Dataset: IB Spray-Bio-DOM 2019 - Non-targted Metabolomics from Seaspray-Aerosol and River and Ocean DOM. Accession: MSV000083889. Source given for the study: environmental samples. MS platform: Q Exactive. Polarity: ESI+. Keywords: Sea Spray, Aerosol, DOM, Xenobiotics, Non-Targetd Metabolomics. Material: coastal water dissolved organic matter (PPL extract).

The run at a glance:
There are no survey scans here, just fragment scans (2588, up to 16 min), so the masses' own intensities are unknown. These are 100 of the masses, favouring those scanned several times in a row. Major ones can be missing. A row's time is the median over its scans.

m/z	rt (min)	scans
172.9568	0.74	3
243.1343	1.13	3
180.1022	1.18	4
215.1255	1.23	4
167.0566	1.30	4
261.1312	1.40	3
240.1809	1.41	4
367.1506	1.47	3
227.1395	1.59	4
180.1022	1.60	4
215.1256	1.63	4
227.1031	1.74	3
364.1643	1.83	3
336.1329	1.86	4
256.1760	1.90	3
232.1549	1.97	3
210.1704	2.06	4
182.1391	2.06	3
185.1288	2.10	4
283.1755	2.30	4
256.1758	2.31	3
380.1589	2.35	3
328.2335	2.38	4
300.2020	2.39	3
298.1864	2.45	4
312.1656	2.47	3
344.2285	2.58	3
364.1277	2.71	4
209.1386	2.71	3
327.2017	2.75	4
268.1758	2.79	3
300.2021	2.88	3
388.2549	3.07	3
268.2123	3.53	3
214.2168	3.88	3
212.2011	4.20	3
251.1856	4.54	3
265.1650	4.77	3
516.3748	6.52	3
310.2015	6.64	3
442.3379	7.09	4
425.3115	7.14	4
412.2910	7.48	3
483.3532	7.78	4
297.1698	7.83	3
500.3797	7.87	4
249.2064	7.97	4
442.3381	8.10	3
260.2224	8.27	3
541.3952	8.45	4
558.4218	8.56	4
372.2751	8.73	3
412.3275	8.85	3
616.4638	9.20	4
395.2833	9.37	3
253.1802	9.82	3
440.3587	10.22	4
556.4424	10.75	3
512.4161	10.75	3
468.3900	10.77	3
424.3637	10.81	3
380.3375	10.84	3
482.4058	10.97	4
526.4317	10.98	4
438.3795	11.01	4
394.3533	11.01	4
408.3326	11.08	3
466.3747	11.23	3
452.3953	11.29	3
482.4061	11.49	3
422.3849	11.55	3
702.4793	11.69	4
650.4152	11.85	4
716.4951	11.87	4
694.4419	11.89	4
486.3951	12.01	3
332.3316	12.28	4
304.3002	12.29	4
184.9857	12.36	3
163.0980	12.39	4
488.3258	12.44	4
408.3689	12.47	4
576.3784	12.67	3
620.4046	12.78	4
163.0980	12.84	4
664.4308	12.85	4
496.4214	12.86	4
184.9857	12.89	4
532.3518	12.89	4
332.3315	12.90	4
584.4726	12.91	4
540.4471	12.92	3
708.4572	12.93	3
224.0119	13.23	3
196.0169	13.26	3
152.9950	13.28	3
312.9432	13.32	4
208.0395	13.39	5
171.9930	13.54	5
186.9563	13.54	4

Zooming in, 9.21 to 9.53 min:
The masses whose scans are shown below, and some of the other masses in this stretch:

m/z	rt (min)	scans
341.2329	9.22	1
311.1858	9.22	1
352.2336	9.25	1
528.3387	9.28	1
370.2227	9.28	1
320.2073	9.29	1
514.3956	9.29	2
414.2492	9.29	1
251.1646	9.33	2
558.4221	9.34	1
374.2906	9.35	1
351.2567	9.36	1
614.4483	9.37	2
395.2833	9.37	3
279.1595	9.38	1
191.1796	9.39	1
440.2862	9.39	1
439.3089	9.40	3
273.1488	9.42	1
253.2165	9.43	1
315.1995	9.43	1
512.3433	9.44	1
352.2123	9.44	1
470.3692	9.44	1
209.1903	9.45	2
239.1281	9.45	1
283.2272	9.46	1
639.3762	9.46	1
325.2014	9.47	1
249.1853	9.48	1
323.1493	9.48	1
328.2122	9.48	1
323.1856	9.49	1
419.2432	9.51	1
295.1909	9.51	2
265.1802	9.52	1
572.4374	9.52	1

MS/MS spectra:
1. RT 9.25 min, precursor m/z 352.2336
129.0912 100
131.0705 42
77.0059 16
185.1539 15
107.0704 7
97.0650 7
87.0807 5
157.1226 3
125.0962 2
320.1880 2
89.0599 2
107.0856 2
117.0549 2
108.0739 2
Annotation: Likely formula C16H30O7 ([M+NH4]+, ion C16H34NO7+).
Peaks:
87.0807 C5H11O+
97.0650 C6H9O+
107.0704 C4H11O3+
129.0912 C7H13O2+
131.0705 C6H11O3+
185.1539 C11H21O2+

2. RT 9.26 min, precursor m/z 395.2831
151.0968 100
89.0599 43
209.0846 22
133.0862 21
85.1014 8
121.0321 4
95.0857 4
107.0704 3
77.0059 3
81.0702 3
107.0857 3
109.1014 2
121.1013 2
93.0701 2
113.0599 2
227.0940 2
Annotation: Small ions: 151.0968 C6H15O4+, 133.0862 C6H13O3+, 89.0599 C4H9O2+, 85.1014 C6H13+. Often a marker: 133.0862 (polyethylene glycol unit), 89.0599 (polyethylene glycol unit); isomers are possible. Tentative formulas, best first: C20H43O5S+ 0.37.

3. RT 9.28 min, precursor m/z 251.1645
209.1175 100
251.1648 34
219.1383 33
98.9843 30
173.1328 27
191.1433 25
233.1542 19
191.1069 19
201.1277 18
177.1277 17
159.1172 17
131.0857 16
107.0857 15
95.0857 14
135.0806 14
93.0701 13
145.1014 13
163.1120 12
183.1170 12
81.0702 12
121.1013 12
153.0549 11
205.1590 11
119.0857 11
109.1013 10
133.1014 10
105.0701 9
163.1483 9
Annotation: Likely formula C15H22O3 ([M+H]+, ion C15H23O3+).
Peaks:
81.0702 C6H9+
93.0701 C7H9+
95.0857 C7H11+
105.0701 C8H9+
107.0857 C8H11+
109.1013 C8H13+
119.0857 C9H11+
121.1013 C9H13+
131.0857 C10H11+
133.1014 C10H13+
135.0806 C9H11O+
145.1014 C11H13+
153.0549 C8H9O3+ (loss of C7H14)
159.1172 C12H15+ (loss of C3H8O3)
163.1120 C11H15O+ (loss of C4H8O2)
163.1483 C12H19+ (loss of C3H4O3)
173.1328 C13H17+ (loss of C2H6O3)
177.1277 C12H17O+ (loss of C3H6O2)
183.1170 C14H15+
191.1069 C12H15O2+ (loss of C3H8O)
191.1433 C13H19O+ (loss of C2H4O2)
201.1277 C14H17O+
205.1590 C14H21O+ (loss of CH2O2)
209.1175 C12H17O3+ (loss of C3H6)
219.1383 C14H19O2+ (loss of CH4O)
233.1542 C15H21O2+ (loss of H2O)
251.1648 C15H23O3+ (precursor)

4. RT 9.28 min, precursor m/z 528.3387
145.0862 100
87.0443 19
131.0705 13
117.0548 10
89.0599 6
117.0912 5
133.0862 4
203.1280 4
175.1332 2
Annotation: Likely formula C24H46O11 ([M+NH4]+, ion C24H50NO11+).
Structure candidates for C24H46O11 [M+NH4]+, most likely first:
0.13 C=CCOCCOCCOCCOCCOCCOCCOCCOCCOCCC(=O)OCC
0.12 CCOC(=O)CCOCCOCCOCCOCCOCCOCCOCCOC1CCCCO1
0.75 not listed
Peaks:
87.0443 C4H7O2+
89.0599 C4H9O2+
117.0548 C5H9O3+
117.0912 C6H13O2+
131.0705 C6H11O3+
133.0862 C6H13O3+
145.0862 C7H13O3+

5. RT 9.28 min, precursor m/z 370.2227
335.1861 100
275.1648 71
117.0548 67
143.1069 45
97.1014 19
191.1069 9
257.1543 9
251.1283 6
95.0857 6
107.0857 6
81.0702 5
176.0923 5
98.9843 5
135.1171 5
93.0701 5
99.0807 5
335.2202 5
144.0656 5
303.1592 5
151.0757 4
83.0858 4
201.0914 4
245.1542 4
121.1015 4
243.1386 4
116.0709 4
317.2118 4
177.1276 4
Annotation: Likely formula C19H28O6 ([M+NH4]+, ion C19H32NO6+).
Peaks:
81.0702 C6H9+
83.0858 C6H11+
93.0701 C7H9+
95.0857 C7H11+
97.1014 C7H13+
99.0807 C6H11O+
107.0857 C8H11+
117.0548 C5H9O3+
121.1015 C9H13+
135.1171 C10H15+
143.1069 C8H15O2+
151.0757 C9H11O2+
176.0923 C7H14NO4+
191.1069 C12H15O2+
201.0914 C13H13O2+
245.1542 C16H21O2+
251.1283 C14H19O4+
257.1543 C17H21O2+
275.1648 C17H23O3+
303.1592 C18H23O4+
335.1861 C19H27O5+ (loss of H2O + NH3)

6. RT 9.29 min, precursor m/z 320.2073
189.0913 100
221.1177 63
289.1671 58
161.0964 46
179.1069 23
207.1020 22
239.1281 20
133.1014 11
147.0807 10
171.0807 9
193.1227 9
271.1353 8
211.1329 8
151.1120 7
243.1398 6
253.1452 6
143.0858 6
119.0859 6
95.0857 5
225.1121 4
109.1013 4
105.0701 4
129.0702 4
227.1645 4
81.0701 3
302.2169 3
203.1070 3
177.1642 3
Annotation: Likely formula C15H26O6 ([M+NH4]+, ion C15H30NO6+).
Peaks:
95.0857 C7H11+
119.0859 C9H11+
133.1014 C10H13+
143.0858 C11H11+
147.0807 C10H11O+
151.1120 C10H15O+
161.0964 C11H13O+
171.0807 C12H11O+
189.0913 C12H13O2+
193.1227 C12H17O2+
207.1020 C12H15O3+
211.1329 C12H19O3+
221.1177 C13H17O3+
225.1121 C12H17O4+
239.1281 C13H19O4+

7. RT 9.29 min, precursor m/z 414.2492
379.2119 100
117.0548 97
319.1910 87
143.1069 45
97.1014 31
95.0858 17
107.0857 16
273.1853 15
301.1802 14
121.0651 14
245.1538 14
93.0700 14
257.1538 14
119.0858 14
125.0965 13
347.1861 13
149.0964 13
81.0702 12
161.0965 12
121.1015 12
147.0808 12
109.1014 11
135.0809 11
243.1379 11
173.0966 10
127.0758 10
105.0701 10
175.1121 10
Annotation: Likely formula C21H32O7 ([M+NH4]+, ion C21H36NO7+).
Peaks:
81.0702 C6H9+
93.0700 C7H9+
95.0858 C7H11+
97.1014 C7H13+
105.0701 C8H9+
107.0857 C8H11+
109.1014 C8H13+
117.0548 C5H9O3+
119.0858 C9H11+
121.0651 C8H9O+
121.1015 C9H13+
125.0965 C8H13O+
127.0758 C7H11O2+
135.0809 C9H11O+
143.1069 C8H15O2+
147.0808 C10H11O+
149.0964 C10H13O+
161.0965 C11H13O+
173.0966 C12H13O+
175.1121 C12H15O+
273.1853 C18H25O2+
301.1802 C19H25O3+
319.1910 C19H27O4+
347.1861 C20H27O5+
379.2119 C21H31O6+ (loss of H2O + NH3)

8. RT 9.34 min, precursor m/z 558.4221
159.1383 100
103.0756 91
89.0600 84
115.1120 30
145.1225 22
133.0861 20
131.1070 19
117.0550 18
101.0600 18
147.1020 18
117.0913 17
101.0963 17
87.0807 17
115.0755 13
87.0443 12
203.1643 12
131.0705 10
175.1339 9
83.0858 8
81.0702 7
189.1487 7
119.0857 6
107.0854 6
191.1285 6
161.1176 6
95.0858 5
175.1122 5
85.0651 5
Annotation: Likely formula C27H56O10 ([M+NH4]+, ion C27H60NO10+).
Structure candidates for C27H56O10 [M+NH4]+, most likely first:
0.11 CCCCCOCCOCCOCCOCCOCCOCCOCCOCCOCCOCCCC
0.89 not listed
Peaks:
81.0702 C6H9+
83.0858 C6H11+
85.0651 C5H9O+
87.0443 C4H7O2+
87.0807 C5H11O+
89.0600 C4H9O2+
95.0858 C7H11+
101.0600 C5H9O2+
101.0963 C6H13O+
103.0756 C5H11O2+
107.0854 C8H11+
115.0755 C6H11O2+
115.1120 C7H15O+
117.0550 C5H9O3+
117.0913 C6H13O2+
119.0857 C9H11+
131.0705 C6H11O3+
131.1070 C7H15O2+
133.0861 C6H13O3+
145.1225 C8H17O2+
147.1020 C7H15O3+
159.1383 C9H19O2+
161.1176 C8H17O3+
175.1122 C12H15O+
175.1339 C9H19O3+
189.1487 C10H21O3+
191.1285 C9H19O4+
203.1643 C11H23O3+

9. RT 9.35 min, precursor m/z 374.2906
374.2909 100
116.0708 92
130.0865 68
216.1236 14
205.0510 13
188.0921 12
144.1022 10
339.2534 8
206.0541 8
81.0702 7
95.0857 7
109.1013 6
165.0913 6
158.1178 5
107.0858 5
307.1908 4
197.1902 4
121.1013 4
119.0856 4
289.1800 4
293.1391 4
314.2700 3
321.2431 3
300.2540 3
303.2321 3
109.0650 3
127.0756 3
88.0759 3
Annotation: Likely formula C20H40NO5 ([M]+, ion C20H40NO5+).
Peaks:
81.0702 C6H9+
95.0857 C7H11+
107.0858 C8H11+
109.1013 C8H13+
116.0708 C5H10NO2+
121.1013 C9H13+
130.0865 C6H12NO2+
144.1022 C7H14NO2+
158.1178 C8H16NO2+
165.0913 C10H13O2+
188.0921 C8H14NO4+
197.1902 C13H25O+
216.1236 C10H18NO4+
339.2534 C20H35O4+ (loss of H2O + NH3)
374.2909 C20H40NO5+ (precursor)

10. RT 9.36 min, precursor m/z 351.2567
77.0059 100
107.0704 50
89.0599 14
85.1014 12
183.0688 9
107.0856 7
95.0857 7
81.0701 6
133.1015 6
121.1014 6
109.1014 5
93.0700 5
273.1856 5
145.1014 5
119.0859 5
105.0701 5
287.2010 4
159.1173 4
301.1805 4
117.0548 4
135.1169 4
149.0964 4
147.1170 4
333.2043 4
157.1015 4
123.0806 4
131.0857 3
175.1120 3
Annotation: Tentative composition C18H39O4S+.
Peaks:
77.0059 C2H5OS+
81.0701 C6H9+
85.1014 C6H13+
93.0700 C7H9+
95.0857 C7H11+
105.0701 C8H9+
107.0704 C4H11O3+
107.0856 C8H11+
109.1014 C8H13+
119.0859 C9H11+
121.1014 C9H13+
133.1015 C10H13+
145.1014 C11H13+
159.1173 C12H15+
183.0688 C6H15O4S+

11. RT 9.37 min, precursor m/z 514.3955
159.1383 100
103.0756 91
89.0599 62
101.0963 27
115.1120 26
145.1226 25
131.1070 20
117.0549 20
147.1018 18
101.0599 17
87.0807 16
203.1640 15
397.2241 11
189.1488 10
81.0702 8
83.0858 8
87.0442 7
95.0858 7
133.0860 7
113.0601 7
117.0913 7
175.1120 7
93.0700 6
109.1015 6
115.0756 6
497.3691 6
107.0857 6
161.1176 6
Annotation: Likely formula C25H52O9 ([M+NH4]+, ion C25H56NO9+).
Peaks:
81.0702 C6H9+
83.0858 C6H11+
87.0442 C4H7O2+
87.0807 C5H11O+
89.0599 C4H9O2+
93.0700 C7H9+
95.0858 C7H11+
101.0599 C5H9O2+
101.0963 C6H13O+
103.0756 C5H11O2+
107.0857 C8H11+
109.1015 C8H13+
113.0601 C6H9O2+
115.0756 C6H11O2+
115.1120 C7H15O+
117.0549 C5H9O3+
117.0913 C6H13O2+
131.1070 C7H15O2+
133.0860 C6H13O3+
145.1226 C8H17O2+
147.1018 C7H15O3+
159.1383 C9H19O2+
161.1176 C8H17O3+
175.1120 C12H15O+
189.1488 C10H21O3+
203.1640 C11H23O3+
497.3691 C25H53O9+ (loss of NH3)

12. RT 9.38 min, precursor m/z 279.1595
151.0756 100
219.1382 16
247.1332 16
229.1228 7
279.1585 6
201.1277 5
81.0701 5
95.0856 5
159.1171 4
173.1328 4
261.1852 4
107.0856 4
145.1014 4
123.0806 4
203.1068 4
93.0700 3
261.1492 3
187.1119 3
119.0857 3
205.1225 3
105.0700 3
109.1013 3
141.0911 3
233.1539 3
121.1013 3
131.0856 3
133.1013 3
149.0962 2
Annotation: Ion formula C16H23O4+; adduct and structure open. This scan alone may not settle the call.
Peaks:
81.0701 C6H9+
95.0856 C7H11+
151.0756 C9H11O2+
159.1171 C12H15+
201.1277 C14H17O+ (loss of C2H6O3)
219.1382 C14H19O2+ (loss of C2H4O2)
229.1228 C15H17O2+
247.1332 C15H19O3+ (loss of CH4O)
279.1585 C16H23O4+ (precursor)

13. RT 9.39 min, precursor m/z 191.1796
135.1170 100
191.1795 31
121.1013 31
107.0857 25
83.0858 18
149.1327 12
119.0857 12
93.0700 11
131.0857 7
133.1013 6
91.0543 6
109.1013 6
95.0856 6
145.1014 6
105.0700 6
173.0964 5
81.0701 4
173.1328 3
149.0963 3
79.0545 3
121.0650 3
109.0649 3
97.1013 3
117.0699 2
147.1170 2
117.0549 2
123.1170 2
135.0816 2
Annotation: Ion formula C14H23+; adduct and structure open.
Peaks:
83.0858 C6H11+
91.0543 C7H7+
93.0700 C7H9+ (loss of C7H14)
95.0856 C7H11+ (loss of C7H12)
105.0700 C8H9+ (loss of C6H14)
107.0857 C8H11+ (loss of C6H12)
109.1013 C8H13+ (loss of C6H10)
119.0857 C9H11+ (loss of C5H12)
121.1013 C9H13+ (loss of C5H10)
133.1013 C10H13+ (loss of C4H10)
135.1170 C10H15+ (loss of C4H8)
149.1327 C11H17+ (loss of C3H6)
191.1795 C14H23+ (precursor)

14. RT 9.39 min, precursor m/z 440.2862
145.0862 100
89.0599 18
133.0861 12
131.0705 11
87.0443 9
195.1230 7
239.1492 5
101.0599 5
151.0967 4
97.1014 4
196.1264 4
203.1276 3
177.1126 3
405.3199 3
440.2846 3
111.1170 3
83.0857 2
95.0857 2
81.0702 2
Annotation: Likely formula C20H38O9 ([M+NH4]+, ion C20H42NO9+).
Peaks:
87.0443 C4H7O2+
89.0599 C4H9O2+
101.0599 C5H9O2+
131.0705 C6H11O3+
133.0861 C6H13O3+
145.0862 C7H13O3+
151.0967 C6H15O4+
195.1230 C8H19O5+
239.1492 C10H23O6+
440.2846 C20H42NO9+ (precursor)

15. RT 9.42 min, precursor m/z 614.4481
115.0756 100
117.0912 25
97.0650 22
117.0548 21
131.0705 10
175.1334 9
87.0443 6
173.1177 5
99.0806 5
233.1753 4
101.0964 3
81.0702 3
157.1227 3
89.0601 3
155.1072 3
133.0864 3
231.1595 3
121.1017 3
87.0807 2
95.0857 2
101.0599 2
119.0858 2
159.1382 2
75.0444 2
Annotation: Likely formula C30H60O11 ([M+NH4]+, ion C30H64NO11+).
Structure candidates for C30H60O11 [M+NH4]+, most likely first:
0.14 CC(O)COC(C)COC(C)COC(C)COC(C)COC(C)COC(C)COC(C)COC(C)COCC1CO1 (in silico)
0.03 CC(CO)OCC(C)OCC(C)OCC(C)OCC(C)OCC(C)OCC(C)OCC(C)OCC(C)OCC1CO1 (in silico)
0.83 not listed
Peaks:
87.0443 C4H7O2+
97.0650 C6H9O+
99.0806 C6H11O+
115.0756 C6H11O2+
117.0548 C5H9O3+
117.0912 C6H13O2+
131.0705 C6H11O3+
173.1177 C9H17O3+
175.1334 C9H19O3+
233.1753 C12H25O4+

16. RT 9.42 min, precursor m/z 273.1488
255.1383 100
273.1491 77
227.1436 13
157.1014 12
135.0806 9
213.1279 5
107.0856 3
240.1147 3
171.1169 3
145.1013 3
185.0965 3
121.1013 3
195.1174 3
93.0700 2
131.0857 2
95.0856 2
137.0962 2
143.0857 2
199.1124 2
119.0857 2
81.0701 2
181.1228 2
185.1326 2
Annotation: Ion formula C17H21O3+; adduct and structure open.
Peaks:
135.0806 C9H11O+
157.1014 C12H13+
213.1279 C15H17O+ (loss of C2H4O2)
227.1436 C16H19O+ (loss of CH2O2)
255.1383 C17H19O2+ (loss of H2O)
273.1491 C17H21O3+ (precursor)

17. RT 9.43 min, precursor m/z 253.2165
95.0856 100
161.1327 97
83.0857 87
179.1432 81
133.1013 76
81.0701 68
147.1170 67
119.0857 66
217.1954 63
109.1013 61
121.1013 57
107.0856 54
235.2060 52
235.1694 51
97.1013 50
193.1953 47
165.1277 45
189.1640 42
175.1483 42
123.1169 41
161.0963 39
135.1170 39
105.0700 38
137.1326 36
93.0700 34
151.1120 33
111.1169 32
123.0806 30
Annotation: Ion formula C16H29O2+; adduct and structure open.
Peaks:
81.0701 C6H9+
83.0857 C6H11+
93.0700 C7H9+
95.0856 C7H11+
97.1013 C7H13+
105.0700 C8H9+
107.0856 C8H11+
109.1013 C8H13+
111.1169 C8H15+
119.0857 C9H11+
121.1013 C9H13+
123.0806 C8H11O+
123.1169 C9H15+
133.1013 C10H13+
135.1170 C10H15+
137.1326 C10H17+
151.1120 C10H15O+
165.1277 C11H17O+ (loss of C5H12O)
175.1483 C13H19+
179.1432 C12H19O+ (loss of C4H10O)
189.1640 C14H21+
193.1953 C14H25+ (loss of C2H4O2)
217.1954 C16H25+ (loss of 2 H2O)
235.2060 C16H27O+ (loss of H2O)

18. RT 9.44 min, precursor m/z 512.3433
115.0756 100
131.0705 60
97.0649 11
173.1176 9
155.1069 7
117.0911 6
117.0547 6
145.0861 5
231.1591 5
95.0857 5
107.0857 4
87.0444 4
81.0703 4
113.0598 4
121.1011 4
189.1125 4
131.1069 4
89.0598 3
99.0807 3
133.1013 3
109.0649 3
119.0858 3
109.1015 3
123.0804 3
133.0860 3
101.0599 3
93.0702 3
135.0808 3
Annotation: Likely formula C24H46O10 ([M+NH4]+, ion C24H50NO10+).
Peaks:
95.0857 C7H11+
97.0649 C6H9O+
107.0857 C8H11+
115.0756 C6H11O2+
117.0547 C5H9O3+
117.0911 C6H13O2+
131.0705 C6H11O3+
145.0861 C7H13O3+
155.1069 C9H15O2+
173.1176 C9H17O3+
231.1591 C12H23O4+

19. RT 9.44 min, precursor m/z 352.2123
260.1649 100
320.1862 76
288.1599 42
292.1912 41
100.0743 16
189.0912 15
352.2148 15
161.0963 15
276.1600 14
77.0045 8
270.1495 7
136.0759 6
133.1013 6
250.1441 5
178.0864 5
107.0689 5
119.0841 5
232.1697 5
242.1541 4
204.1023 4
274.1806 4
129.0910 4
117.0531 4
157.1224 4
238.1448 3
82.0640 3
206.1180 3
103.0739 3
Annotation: Likely formula C19H29NO5 ([M+H]+, ion C19H30NO5+).
Peaks:
129.0910 C7H13O2+
133.1013 C10H13+
136.0759 C8H10NO+
161.0963 C11H13O+
178.0864 C10H12NO2+
189.0912 C12H13O2+
204.1023 C12H14NO2+
232.1697 C15H22NO+
242.1541 C16H20NO+
250.1441 C14H20NO3+
260.1649 C16H22NO2+ (loss of C3H8O3)
270.1495 C17H20NO2+
274.1806 C17H24NO2+ (loss of C2H6O3)
276.1600 C16H22NO3+ (loss of C3H8O2)
288.1599 C17H22NO3+
292.1912 C17H26NO3+ (loss of C2H4O2)
320.1862 C18H26NO4+ (loss of CH4O)
352.2148 C19H30NO5+ (precursor)

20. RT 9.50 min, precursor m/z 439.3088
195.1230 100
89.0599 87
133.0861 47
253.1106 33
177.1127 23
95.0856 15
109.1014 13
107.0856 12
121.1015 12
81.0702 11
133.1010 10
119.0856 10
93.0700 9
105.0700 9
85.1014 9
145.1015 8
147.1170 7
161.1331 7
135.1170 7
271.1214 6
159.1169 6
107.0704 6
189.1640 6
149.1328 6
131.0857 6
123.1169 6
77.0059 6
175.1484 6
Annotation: Small ions: 161.1331 C12H17+, 159.1169 C12H15+, 149.1328 C11H17+, 147.1170 C11H15+, 145.1015 C11H13+, 135.1170 C10H15+, 133.1010 C10H13+, 133.0861 C6H13O3+, 131.0857 C10H11+, 123.1169 C9H15+, 121.1015 C9H13+, 119.0856 C9H11+, 109.1014 C8H13+, 107.0856 C8H11+, 107.0704 C4H11O3+, 105.0700 C8H9+, 95.0856 C7H11+, 93.0700 C7H9+, 89.0599 C4H9O2+, 85.1014 C6H13+, 81.0702 C6H9+. Often a marker: 133.0861 (polyethylene glycol unit), 89.0599 (polyethylene glycol unit); isomers are possible. Tentative formulas, best first: C22H47O6S+ 0.20.

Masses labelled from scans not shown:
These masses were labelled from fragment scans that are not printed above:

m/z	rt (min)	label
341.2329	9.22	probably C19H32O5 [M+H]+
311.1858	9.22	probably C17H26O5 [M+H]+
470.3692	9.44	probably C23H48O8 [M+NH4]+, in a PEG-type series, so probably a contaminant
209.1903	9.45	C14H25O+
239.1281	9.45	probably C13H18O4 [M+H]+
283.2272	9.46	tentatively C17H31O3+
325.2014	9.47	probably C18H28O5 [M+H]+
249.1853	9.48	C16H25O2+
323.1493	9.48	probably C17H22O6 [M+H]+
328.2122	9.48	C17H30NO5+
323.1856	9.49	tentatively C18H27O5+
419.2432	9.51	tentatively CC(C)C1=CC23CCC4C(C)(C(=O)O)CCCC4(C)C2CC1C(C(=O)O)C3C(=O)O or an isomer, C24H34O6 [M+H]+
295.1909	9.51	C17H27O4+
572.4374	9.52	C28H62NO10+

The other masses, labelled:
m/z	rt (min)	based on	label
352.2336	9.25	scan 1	probably C16H30O7 [M+NH4]+
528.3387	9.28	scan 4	probably C24H46O11 [M+NH4]+
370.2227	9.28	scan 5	probably C19H28O6 [M+NH4]+
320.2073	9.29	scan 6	probably C15H26O6 [M+NH4]+
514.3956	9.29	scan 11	probably C25H52O9 [M+NH4]+, in a PEG-type series, so probably a contaminant
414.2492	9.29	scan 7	probably C21H32O7 [M+NH4]+
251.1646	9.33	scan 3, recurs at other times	probably C15H22O3 [M+H]+ (perhaps background, or a peak's tail)
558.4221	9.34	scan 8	probably C27H56O10 [M+NH4]+, in a PEG-type series, so probably a contaminant
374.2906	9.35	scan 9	probably C20H40NO5 [M]+
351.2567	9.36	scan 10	tentatively C18H39O4S+
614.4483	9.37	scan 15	probably C30H60O11 [M+NH4]+
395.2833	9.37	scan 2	unlabelled
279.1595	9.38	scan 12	probably C16H23O4+
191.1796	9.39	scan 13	C14H23+
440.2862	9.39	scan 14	probably C20H38O9 [M+NH4]+
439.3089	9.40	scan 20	unlabelled
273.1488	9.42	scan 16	C17H21O3+
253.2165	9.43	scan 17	C16H29O2+
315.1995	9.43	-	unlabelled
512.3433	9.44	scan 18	probably C24H46O10 [M+NH4]+
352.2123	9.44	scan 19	probably C19H29NO5 [M+H]+
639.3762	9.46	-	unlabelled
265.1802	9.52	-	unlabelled